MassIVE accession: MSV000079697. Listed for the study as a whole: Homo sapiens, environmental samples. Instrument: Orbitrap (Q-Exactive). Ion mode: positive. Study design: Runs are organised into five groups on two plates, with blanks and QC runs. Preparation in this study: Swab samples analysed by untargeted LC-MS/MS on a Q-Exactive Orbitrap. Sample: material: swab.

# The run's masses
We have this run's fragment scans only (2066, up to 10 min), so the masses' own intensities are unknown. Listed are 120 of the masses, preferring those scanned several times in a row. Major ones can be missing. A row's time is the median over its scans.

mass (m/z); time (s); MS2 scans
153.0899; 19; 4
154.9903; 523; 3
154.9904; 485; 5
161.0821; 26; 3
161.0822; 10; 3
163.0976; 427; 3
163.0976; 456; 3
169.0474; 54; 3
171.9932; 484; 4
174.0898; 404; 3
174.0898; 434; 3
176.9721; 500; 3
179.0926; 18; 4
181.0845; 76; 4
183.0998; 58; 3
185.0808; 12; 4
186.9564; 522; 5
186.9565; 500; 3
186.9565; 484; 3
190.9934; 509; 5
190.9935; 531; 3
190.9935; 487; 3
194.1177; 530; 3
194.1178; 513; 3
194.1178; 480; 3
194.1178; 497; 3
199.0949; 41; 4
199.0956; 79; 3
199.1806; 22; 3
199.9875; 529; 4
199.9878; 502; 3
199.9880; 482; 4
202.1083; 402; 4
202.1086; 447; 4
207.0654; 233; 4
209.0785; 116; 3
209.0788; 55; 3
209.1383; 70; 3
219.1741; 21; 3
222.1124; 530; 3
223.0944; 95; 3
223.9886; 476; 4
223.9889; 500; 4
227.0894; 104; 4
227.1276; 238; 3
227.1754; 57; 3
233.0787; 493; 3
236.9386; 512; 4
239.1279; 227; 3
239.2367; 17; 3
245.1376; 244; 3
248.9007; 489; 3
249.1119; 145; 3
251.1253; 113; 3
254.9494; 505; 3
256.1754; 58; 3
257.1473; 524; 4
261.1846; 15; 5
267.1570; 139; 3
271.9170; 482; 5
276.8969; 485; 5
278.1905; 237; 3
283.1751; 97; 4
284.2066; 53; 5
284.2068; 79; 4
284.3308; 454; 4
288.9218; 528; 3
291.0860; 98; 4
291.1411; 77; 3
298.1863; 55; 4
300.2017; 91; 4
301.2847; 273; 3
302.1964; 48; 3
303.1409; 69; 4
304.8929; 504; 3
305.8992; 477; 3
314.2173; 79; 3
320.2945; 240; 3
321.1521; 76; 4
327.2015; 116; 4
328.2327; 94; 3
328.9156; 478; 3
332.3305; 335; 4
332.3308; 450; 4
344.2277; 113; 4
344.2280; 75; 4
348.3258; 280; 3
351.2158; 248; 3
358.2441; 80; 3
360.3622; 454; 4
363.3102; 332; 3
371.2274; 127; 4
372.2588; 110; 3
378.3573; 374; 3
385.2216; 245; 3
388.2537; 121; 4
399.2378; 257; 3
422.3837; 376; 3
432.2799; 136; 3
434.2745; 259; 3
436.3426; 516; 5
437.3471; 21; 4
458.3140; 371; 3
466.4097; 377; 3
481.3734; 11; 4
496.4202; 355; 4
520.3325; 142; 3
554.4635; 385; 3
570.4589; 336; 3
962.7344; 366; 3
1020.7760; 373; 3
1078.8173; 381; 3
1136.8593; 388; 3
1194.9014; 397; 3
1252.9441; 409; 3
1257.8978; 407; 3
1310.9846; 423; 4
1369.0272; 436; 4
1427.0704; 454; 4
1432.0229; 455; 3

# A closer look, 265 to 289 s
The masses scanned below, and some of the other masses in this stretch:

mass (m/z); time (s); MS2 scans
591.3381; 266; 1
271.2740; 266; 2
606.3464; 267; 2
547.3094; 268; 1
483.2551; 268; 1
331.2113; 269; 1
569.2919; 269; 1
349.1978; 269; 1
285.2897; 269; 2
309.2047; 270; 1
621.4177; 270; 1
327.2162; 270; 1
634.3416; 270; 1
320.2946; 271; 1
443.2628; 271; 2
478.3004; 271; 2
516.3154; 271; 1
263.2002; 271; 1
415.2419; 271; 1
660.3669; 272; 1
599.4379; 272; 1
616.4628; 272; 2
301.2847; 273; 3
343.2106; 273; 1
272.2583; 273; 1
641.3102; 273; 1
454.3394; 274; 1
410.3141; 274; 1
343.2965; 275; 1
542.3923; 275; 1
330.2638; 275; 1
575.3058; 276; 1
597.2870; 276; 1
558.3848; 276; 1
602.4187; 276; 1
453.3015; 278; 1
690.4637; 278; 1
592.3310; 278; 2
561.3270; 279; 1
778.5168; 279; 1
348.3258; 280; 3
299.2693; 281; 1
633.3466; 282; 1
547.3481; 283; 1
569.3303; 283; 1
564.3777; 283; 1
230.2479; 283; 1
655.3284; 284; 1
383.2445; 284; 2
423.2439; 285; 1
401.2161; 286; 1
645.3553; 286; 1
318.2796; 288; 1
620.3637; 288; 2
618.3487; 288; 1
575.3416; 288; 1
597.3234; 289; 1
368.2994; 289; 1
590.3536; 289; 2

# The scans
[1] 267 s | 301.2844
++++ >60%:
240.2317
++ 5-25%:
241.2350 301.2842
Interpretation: Likely lauramidopropyl dimethylamine oxide, CCCCCCCCCCCC(=O)NCCC[N+](C)(C)[O-] or a close isomer (C17H36N2O2, [M+H]+). Estimated probability 0.76.
Peaks:
301.2842 = precursor
240.2317 = C15H30NO+ (loss of C2H7NO)

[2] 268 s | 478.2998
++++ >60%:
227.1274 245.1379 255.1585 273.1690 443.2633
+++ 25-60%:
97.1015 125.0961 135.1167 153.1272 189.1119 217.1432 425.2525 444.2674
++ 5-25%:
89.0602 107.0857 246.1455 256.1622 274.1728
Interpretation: Ion formula probably C23H44NO9+.
Peaks:
443.2633 = C23H39O8+ (loss of H2O + NH3)
425.2525 = C23H37O7+ (loss of 2 H2O + NH3)
273.1690 = C14H25O5+
255.1585 = C14H23O4+
245.1379 = C12H21O5+
227.1274 = C12H19O4+
217.1432 = C11H21O4+
189.1119 = C9H17O4+
153.1272 = C10H17O+
135.1167 = C10H15+
125.0961 = C8H13O+
107.0857 = C8H11+
97.1015 = C7H13+
89.0602 = C4H9O2+

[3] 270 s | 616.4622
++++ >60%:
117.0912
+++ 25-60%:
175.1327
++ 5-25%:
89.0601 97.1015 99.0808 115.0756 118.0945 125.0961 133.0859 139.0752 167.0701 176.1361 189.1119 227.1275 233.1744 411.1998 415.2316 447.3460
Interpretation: Tentatively PPG (10), CC(O)COC(C)COC(C)COC(C)COC(C)COC(C)COC(C)COC(C)COC(C)COC(C)CO (C30H62O11, [M+NH4]+). Estimated probability 0.65.
Peaks:
233.1744 = C12H25O4+
227.1275 = C12H19O4+
189.1119 = C9H17O4+
175.1327 = C9H19O3+
167.0701 = C9H11O3+
139.0752 = C8H11O2+
125.0961 = C8H13O+
117.0912 = C6H13O2+
115.0756 = C6H11O2+
99.0808 = C6H11O+
97.1015 = C7H13+
89.0601 = C4H9O2+
Chance of each structure for C30H62O11 [M+NH4]+:
PPG (10), CC(O)COC(C)COC(C)COC(C)COC(C)COC(C)COC(C)COC(C)COC(C)COC(C)CO: 0.65
CC(O)COC(C)COC(C)COC(C)COC(C)COCC(C)OCC(C)OCC(C)OCC(C)OCC(C)O: 0.07
none of these: 0.28

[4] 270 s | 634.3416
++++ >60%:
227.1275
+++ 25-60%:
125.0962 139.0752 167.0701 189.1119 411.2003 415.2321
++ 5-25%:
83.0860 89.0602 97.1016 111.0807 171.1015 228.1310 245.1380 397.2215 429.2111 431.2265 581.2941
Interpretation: Ion formula probably C30H52NO13+. Estimated probability 0.69.
Peaks:
581.2941 = C30H45O11+ (loss of 2 H2O + NH3)
431.2265 = C21H35O9+
429.2111 = C21H33O9+
415.2321 = C21H35O8+
411.2003 = C21H31O8+
397.2215 = C21H33O7+
245.1380 = C12H21O5+
227.1275 = C12H19O4+
189.1119 = C9H17O4+
171.1015 = C9H15O3+
167.0701 = C9H11O3+
139.0752 = C8H11O2+
125.0962 = C8H13O+
111.0807 = C7H11O+
97.1016 = C7H13+
89.0602 = C4H9O2+
83.0860 = C6H11+

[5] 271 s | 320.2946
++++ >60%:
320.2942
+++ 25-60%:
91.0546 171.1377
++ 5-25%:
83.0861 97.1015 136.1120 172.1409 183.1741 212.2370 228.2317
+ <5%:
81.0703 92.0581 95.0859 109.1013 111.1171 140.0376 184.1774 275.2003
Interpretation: Composition C21H38NO+; not identified further. Estimated probability 0.92.
Peaks:
320.2942 = precursor
228.2317 = C14H30NO+ (loss of C7H8)
212.2370 = C14H30N+
183.1741 = C12H23O+
136.1120 = C9H14N+
111.1171 = C8H15+
109.1013 = C8H13+
97.1015 = C7H13+
95.0859 = C7H11+
91.0546 = C7H7+
83.0861 = C6H11+
81.0703 = C6H9+
Chance of each structure for C21H38NO [M]+:
benzyl-(2-hydroxydodecyl)-dimethylazanium, CCCCCCCCCCC(O)C[N+](C)(C)Cc1ccccc1: 0.13
CCCCCCCCCCCC(O)[N+](C)(C)Cc1ccccc1 (in silico): 0.03
none of these: 0.84

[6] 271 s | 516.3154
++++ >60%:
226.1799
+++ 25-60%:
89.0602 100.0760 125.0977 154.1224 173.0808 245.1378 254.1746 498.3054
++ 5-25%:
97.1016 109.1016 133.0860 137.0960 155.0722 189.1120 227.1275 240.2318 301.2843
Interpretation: Losses from the precursor: H2O to 498.3054. Formula candidates: C26H46NO9+, score 0.88. The first would be C26H45NO9 as [M+H]+. If C26H46NO9+: fragments: 498.3054 C26H44NO8+, 254.1746 C14H24NO3+, 245.1378 C12H21O5+, 240.2318 C15H30NO+, 227.1275 C12H19O4+, 226.1799 C13H24NO2+, 189.1120 C9H17O4+, 173.0808 C8H13O4+, 154.1224 C9H16NO+, 137.0960 C9H13O+, 109.1016 C8H13+, 100.0760 C5H10NO+, 97.1016 C7H13+, 89.0602 C4H9O2+. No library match.

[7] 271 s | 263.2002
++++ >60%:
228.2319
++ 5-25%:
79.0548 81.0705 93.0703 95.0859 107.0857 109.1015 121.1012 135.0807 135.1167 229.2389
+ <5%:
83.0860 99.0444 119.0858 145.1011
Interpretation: Composition C17H27O2+; not identified further. Some main peaks are unassigned, so the spectrum may be mixed.

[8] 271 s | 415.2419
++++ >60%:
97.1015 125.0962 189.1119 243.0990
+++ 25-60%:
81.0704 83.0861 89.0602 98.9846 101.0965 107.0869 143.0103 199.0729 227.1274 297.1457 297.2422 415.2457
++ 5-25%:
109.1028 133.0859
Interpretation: Low-mass fragments fit 125.0962 C8H13O+, 101.0965 C6H13O+, 97.1015 C7H13+, 89.0602 C4H9O2+, 83.0861 C6H11+, 81.0704 C6H9+. Commonly read as 89.0602 (polyethylene glycol unit), though other structures fit. No formula scored well. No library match.

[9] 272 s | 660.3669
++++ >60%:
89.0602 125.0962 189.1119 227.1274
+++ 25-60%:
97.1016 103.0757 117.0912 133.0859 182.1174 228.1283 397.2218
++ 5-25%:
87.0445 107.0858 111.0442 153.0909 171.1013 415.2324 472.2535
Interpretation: Low-mass fragments fit 125.0962 C8H13O+, 117.0912 C6H13O2+, 111.0442 C6H7O2+, 107.0858 C8H11+, 103.0757 C5H11O2+, 97.1016 C7H13+, 89.0602 C4H9O2+, 87.0445 C4H7O2+. Commonly read as 89.0602 (polyethylene glycol unit), though other structures fit. No formula scored well. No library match.

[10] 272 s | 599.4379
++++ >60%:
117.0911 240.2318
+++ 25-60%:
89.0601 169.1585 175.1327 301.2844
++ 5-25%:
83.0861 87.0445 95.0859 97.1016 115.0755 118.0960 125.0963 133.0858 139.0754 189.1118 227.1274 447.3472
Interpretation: Elutes with scan 3, and together they fit one molecule, C30H62O11, as [M+NH4]+ there and [M+H]+ here. Likely PPG (10), CC(O)COC(C)COC(C)COC(C)COC(C)COC(C)COC(C)COC(C)COC(C)COC(C)CO or a close isomer (C30H62O11, [M+H]+). This scan alone may not settle the call. Estimated probability 0.83.
Peaks:
227.1274 = C12H19O4+
189.1118 = C9H17O4+
175.1327 = C9H19O3+
169.1585 = C11H21O+
139.0754 = C8H11O2+
125.0963 = C8H13O+
117.0911 = C6H13O2+
115.0755 = C6H11O2+
97.1016 = C7H13+
95.0859 = C7H11+
89.0601 = C4H9O2+
87.0445 = C4H7O2+
83.0861 = C6H11+
Chance of each structure for C30H62O11 [M+H]+:
PPG (10), CC(O)COC(C)COC(C)COC(C)COC(C)COC(C)COC(C)COC(C)COC(C)COC(C)CO: 0.41
CC(O)COC(C)COC(C)COC(C)COC(C)COCC(C)OCC(C)OCC(C)OCC(C)OCC(C)O: 0.07
none of these: 0.52

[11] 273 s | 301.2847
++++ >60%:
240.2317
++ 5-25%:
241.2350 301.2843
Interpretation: Likely lauramidopropyl dimethylamine oxide, CCCCCCCCCCCC(=O)NCCC[N+](C)(C)[O-] or a close isomer (C17H36N2O2, [M+H]+). Estimated probability 0.76.
Peaks:
301.2843 = precursor
240.2317 = C15H30NO+ (loss of C2H7NO)

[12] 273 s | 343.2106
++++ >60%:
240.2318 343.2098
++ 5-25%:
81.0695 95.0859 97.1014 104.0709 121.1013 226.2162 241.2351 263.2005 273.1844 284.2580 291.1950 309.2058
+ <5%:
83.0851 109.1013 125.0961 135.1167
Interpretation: Low-mass fragments fit 121.1013 C9H13+, 104.0709 C4H10NO2+, 97.1014 C7H13+, 95.0859 C7H11+, 81.0695 C6H9+. No formula scored well. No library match.

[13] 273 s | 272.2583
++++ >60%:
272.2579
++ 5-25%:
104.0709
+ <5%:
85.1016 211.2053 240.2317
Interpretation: Likely 2-(Dodecyldimethylammonio)acetate, CCCCCCCCCCCC[N+](C)(C)CC(=O)[O-] or a close isomer (C16H33NO2, [M+H]+). Estimated probability 0.77.
Peaks:
272.2579 = precursor
240.2317 = C15H30NO+ (loss of CH4O)
211.2053 = C14H27O+ (loss of C2H7NO)
104.0709 = C4H10NO2+
85.1016 = C6H13+

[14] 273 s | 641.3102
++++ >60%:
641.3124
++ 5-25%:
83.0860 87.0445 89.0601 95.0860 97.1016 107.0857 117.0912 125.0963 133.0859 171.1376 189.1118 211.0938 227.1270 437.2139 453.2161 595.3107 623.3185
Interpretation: C30H50NaO13+; most likely C30H50O13 as [M+Na]+. No structure assigned. This ion alone may not settle the call. Estimated probability 0.71.
Peaks:
641.3124 = precursor
595.3107 = C29H48NaO11+ (loss of CH2O2)
437.2139 = C21H34NaO8+
227.1270 = C12H19O4+
211.0938 = C9H16NaO4+
189.1118 = C9H17O4+
171.1376 = C10H19O2+
125.0963 = C8H13O+
117.0912 = C6H13O2+
107.0857 = C8H11+
97.1016 = C7H13+
95.0860 = C7H11+
89.0601 = C4H9O2+
87.0445 = C4H7O2+
83.0860 = C6H11+

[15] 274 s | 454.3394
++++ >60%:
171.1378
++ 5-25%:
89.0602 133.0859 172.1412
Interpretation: Tentatively CCCCCCCC(=O)OCCOCCOCCOCCOCCOCCOCC (C22H44O8, [M+NH4]+). Estimated probability 0.56.
Peaks:
171.1378 = C10H19O2+
89.0602 = C4H9O2+
Chance of each structure for C22H44O8 [M+NH4]+:
CCCCCCCC(=O)OCCOCCOCCOCCOCCOCCOCC: 0.56
CCCCC(CC)C(=O)OCCOCCOCCOCCOCCOCCOCC: 0.08
none of these: 0.36

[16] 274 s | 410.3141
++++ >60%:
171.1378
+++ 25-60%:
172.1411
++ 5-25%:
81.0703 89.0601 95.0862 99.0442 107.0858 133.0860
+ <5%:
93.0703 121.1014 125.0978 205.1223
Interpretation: Low-mass fragments fit 107.0858 C8H11+, 99.0442 C5H7O2+, 95.0862 C7H11+, 89.0601 C4H9O2+, 81.0703 C6H9+. Commonly read as 89.0601 (polyethylene glycol unit), though other structures fit. No formula scored well. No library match.

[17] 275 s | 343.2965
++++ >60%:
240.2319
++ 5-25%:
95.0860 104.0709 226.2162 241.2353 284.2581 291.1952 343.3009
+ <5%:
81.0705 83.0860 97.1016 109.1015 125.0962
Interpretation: Composition C19H39N2O3+; not identified further. This scan alone may not settle the call. Estimated probability 0.98.
Peaks:
284.2581 = C17H34NO2+ (loss of C2H5NO)
240.2319 = C15H30NO+
226.2162 = C14H28NO+
125.0962 = C8H13O+
109.1015 = C8H13+
104.0709 = C4H10NO2+
97.1016 = C7H13+
95.0860 = C7H11+
83.0860 = C6H11+
81.0705 = C6H9+

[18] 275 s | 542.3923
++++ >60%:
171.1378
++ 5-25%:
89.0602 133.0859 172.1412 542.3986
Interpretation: Low-mass fragments fit 89.0602 C4H9O2+. Commonly read as 89.0602 (polyethylene glycol unit), though other structures fit. No formula scored well. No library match.

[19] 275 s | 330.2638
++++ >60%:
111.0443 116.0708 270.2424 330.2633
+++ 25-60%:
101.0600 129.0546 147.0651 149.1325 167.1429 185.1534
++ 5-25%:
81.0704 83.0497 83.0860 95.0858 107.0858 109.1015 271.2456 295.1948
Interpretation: Composition C18H36NO4+; not identified further. This scan alone may not settle the call. Estimated probability 0.94.
Peaks:
330.2633 = precursor
270.2424 = C16H32NO2+ (loss of C2H4O2)
185.1534 = C11H21O2+
167.1429 = C11H19O+
149.1325 = C11H17+
147.0651 = C6H11O4+
129.0546 = C6H9O3+
116.0708 = C5H10NO2+
111.0443 = C6H7O2+
109.1015 = C8H13+
107.0858 = C8H11+
101.0600 = C5H9O2+
95.0858 = C7H11+
83.0860 = C6H11+
83.0497 = C5H7O+
81.0704 = C6H9+
Chance of each structure for C18H35NO4 [M+H]+:
CCCCCCCCCCCCNC(C(=O)O)C(C)OC(C)=O: 0.18
3-[2-carboxyethyl(dodecyl)amino]propanoic acid, CCCCCCCCCCCCN(CCC(=O)O)CCC(=O)O: 0.07
none of these: 0.75

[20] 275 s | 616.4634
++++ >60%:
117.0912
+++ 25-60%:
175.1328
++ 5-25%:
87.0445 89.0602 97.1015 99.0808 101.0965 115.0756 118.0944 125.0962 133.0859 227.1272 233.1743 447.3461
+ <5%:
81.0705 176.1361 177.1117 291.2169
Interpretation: Elutes with scan 10, and together they fit one molecule, C30H62O11, as [M+H]+ there and [M+NH4]+ here. Likely PPG (10), CC(O)COC(C)COC(C)COC(C)COC(C)COC(C)COC(C)COC(C)COC(C)COC(C)CO or a close isomer (C30H62O11, [M+NH4]+). Estimated probability 0.87.
Peaks:
291.2169 = C15H31O5+
233.1743 = C12H25O4+
227.1272 = C12H19O4+
177.1117 = C8H17O4+
175.1328 = C9H19O3+
125.0962 = C8H13O+
117.0912 = C6H13O2+
115.0756 = C6H11O2+
101.0965 = C6H13O+
99.0808 = C6H11O+
97.1015 = C7H13+
89.0602 = C4H9O2+
87.0445 = C4H7O2+
81.0705 = C6H9+
Chance of each structure for C30H62O11 [M+NH4]+:
PPG (10), CC(O)COC(C)COC(C)COC(C)COC(C)COC(C)COC(C)COC(C)COC(C)COC(C)CO: 0.46
CC(O)COC(C)COC(C)COC(C)COC(C)COCC(C)OCC(C)OCC(C)OCC(C)OCC(C)O: 0.05
none of these: 0.49

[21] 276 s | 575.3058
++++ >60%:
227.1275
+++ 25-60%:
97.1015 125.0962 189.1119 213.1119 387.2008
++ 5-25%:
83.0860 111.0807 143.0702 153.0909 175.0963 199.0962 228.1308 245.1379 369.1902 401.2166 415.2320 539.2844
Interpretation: Ion formula probably C28H47O12+.
Peaks:
539.2844 = C28H43O10+ (loss of 2 H2O)
415.2320 = C21H35O8+
401.2166 = C20H33O8+
387.2008 = C19H31O8+
369.1902 = C19H29O7+
245.1379 = C12H21O5+
227.1275 = C12H19O4+
213.1119 = C11H17O4+
199.0962 = C10H15O4+
189.1119 = C9H17O4+
175.0963 = C8H15O4+
153.0909 = C9H13O2+
143.0702 = C7H11O3+
125.0962 = C8H13O+
111.0807 = C7H11O+
97.1015 = C7H13+
83.0860 = C6H11+

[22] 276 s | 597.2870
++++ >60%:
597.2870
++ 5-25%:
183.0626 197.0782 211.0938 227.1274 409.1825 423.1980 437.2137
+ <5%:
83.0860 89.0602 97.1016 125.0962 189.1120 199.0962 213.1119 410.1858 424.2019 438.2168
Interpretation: Ion formula probably C28H46NaO12+.
Peaks:
597.2870 = precursor
437.2137 = C21H34NaO8+
423.1980 = C20H32NaO8+
409.1825 = C19H30NaO8+
227.1274 = C12H19O4+
213.1119 = C11H17O4+
211.0938 = C9H16NaO4+
199.0962 = C10H15O4+
197.0782 = C8H14NaO4+
189.1120 = C9H17O4+
183.0626 = C7H12NaO4+
125.0962 = C8H13O+
97.1016 = C7H13+
89.0602 = C4H9O2+
83.0860 = C6H11+

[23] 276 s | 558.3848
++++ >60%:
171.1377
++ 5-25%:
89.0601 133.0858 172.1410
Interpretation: [M+NH4]+ of C26H52O11, probably CCCCCCCC(=O)OCCOCCOCCOCCOCCOCCOCCOCCOCCO. Estimated probability 0.74. Likely class: Fatty Acyls.
Peaks:
171.1377 = C10H19O2+
89.0601 = C4H9O2+
Chance of each structure for C26H52O11 [M+NH4]+:
CCCCCCCC(=O)OCCOCCOCCOCCOCCOCCOCCOCCOCCO: 0.74
CCCCC(CC)C(=O)OCCOCCOCCOCCOCCOCCOCCOCCOCCO: 0.05
none of these: 0.21

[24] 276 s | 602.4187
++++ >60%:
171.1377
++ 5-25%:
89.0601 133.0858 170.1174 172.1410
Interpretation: Low-mass fragments fit 89.0601 C4H9O2+. Formula candidates: C39H56NO4+, score 0.39. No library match.

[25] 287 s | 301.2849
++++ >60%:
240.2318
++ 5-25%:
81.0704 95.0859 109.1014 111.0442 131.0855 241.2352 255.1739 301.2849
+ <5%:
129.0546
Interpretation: Likely lauramidopropyl dimethylamine oxide, CCCCCCCCCCCC(=O)NCCC[N+](C)(C)[O-] or a close isomer (C17H36N2O2, [M+H]+). Estimated probability 0.73. Likely class: Fatty Acyls.
Peaks:
301.2849 = precursor
240.2318 = C15H30NO+ (loss of C2H7NO)
131.0855 = C10H11+
111.0442 = C6H7O2+
109.1014 = C8H13+
95.0859 = C7H11+
81.0704 = C6H9+

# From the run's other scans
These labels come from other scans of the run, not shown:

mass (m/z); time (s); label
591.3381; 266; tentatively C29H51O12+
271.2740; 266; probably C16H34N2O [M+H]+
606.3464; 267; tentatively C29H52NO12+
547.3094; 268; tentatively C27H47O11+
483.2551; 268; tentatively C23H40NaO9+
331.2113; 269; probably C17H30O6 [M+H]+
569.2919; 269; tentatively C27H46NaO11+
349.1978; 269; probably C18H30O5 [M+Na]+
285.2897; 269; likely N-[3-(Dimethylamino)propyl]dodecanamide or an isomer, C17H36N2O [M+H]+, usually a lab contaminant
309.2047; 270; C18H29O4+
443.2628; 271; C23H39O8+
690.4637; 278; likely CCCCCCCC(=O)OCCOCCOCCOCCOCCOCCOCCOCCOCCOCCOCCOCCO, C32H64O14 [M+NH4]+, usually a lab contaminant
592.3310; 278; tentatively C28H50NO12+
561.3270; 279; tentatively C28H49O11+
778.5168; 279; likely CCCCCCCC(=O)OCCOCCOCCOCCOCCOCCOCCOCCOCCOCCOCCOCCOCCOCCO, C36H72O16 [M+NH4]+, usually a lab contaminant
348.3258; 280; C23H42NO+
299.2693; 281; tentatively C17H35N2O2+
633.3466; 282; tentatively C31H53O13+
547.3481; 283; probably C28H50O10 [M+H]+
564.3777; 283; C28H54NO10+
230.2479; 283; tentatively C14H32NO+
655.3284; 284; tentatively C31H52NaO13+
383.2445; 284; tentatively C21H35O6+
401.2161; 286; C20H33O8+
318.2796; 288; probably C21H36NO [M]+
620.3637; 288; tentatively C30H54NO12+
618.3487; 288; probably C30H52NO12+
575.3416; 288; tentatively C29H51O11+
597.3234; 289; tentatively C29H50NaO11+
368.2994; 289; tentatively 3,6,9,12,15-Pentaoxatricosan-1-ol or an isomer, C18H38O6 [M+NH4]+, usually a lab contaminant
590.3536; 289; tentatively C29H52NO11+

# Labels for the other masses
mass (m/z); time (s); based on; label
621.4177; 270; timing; probably [M+Na]+ of the molecule that gives 599.4379 (likely PPG (10) or an isomer), usually a lab contaminant
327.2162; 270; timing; probably [M+H]+ of the molecule that gives 349.1978 (C18H30O5)
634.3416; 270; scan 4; tentatively C30H52NO13+
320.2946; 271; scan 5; C21H38NO+
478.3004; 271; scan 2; tentatively C23H44NO9+
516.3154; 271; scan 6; unknown
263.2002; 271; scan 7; probably C17H27O2+ (the spectrum may be mixed)
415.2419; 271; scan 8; unknown
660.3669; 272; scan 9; unknown
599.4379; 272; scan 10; likely PPG (10) or an isomer, C30H62O11 [M+H]+, usually a lab contaminant
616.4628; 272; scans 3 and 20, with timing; probably [M+NH4]+ of the molecule that gives 599.4379 (likely PPG (10) or an isomer), usually a lab contaminant
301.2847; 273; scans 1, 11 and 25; likely lauramidopropyl dimethylamine oxide or an isomer, C17H36N2O2 [M+H]+, usually a lab contaminant
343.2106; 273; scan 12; unknown
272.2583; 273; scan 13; likely 2-(Dodecyldimethylammonio)acetate or an isomer, C16H33NO2 [M+H]+, usually a lab contaminant
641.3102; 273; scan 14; probably C30H50O13 [M+Na]+
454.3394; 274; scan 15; tentatively CCCCCCCC(=O)OCCOCCOCCOCCOCCOCCOCC, C22H44O8 [M+NH4]+, usually a lab contaminant
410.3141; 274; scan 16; unknown
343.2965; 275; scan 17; probably C19H39N2O3+
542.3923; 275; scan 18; unknown
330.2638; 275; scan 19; probably C18H36NO4+
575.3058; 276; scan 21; tentatively C28H47O12+
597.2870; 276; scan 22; tentatively C28H46NaO12+
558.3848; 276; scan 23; likely CCCCCCCC(=O)OCCOCCOCCOCCOCCOCCOCCOCCOCCO, C26H52O11 [M+NH4]+, usually a lab contaminant
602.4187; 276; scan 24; unknown
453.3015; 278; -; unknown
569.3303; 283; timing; probably [M+Na]+ of the molecule that gives 547.3481 (C28H50O10)
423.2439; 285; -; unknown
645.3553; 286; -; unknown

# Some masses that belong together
- At 269 s, 2 masses probably come from one molecule, C18H30O5: 349.1978 [M+Na]+ and 327.2162 [M+H]+.
- At 272 s, 3 masses probably come from one molecule, likely PPG (10) or an isomer (C30H62O11), usually a lab contaminant: 599.4379 [M+H]+, 621.4177 [M+Na]+ and 616.4628 [M+NH4]+.
- At 283 s, 2 masses probably come from one molecule, C28H50O10: 547.3481 [M+H]+ and 569.3303 [M+Na]+.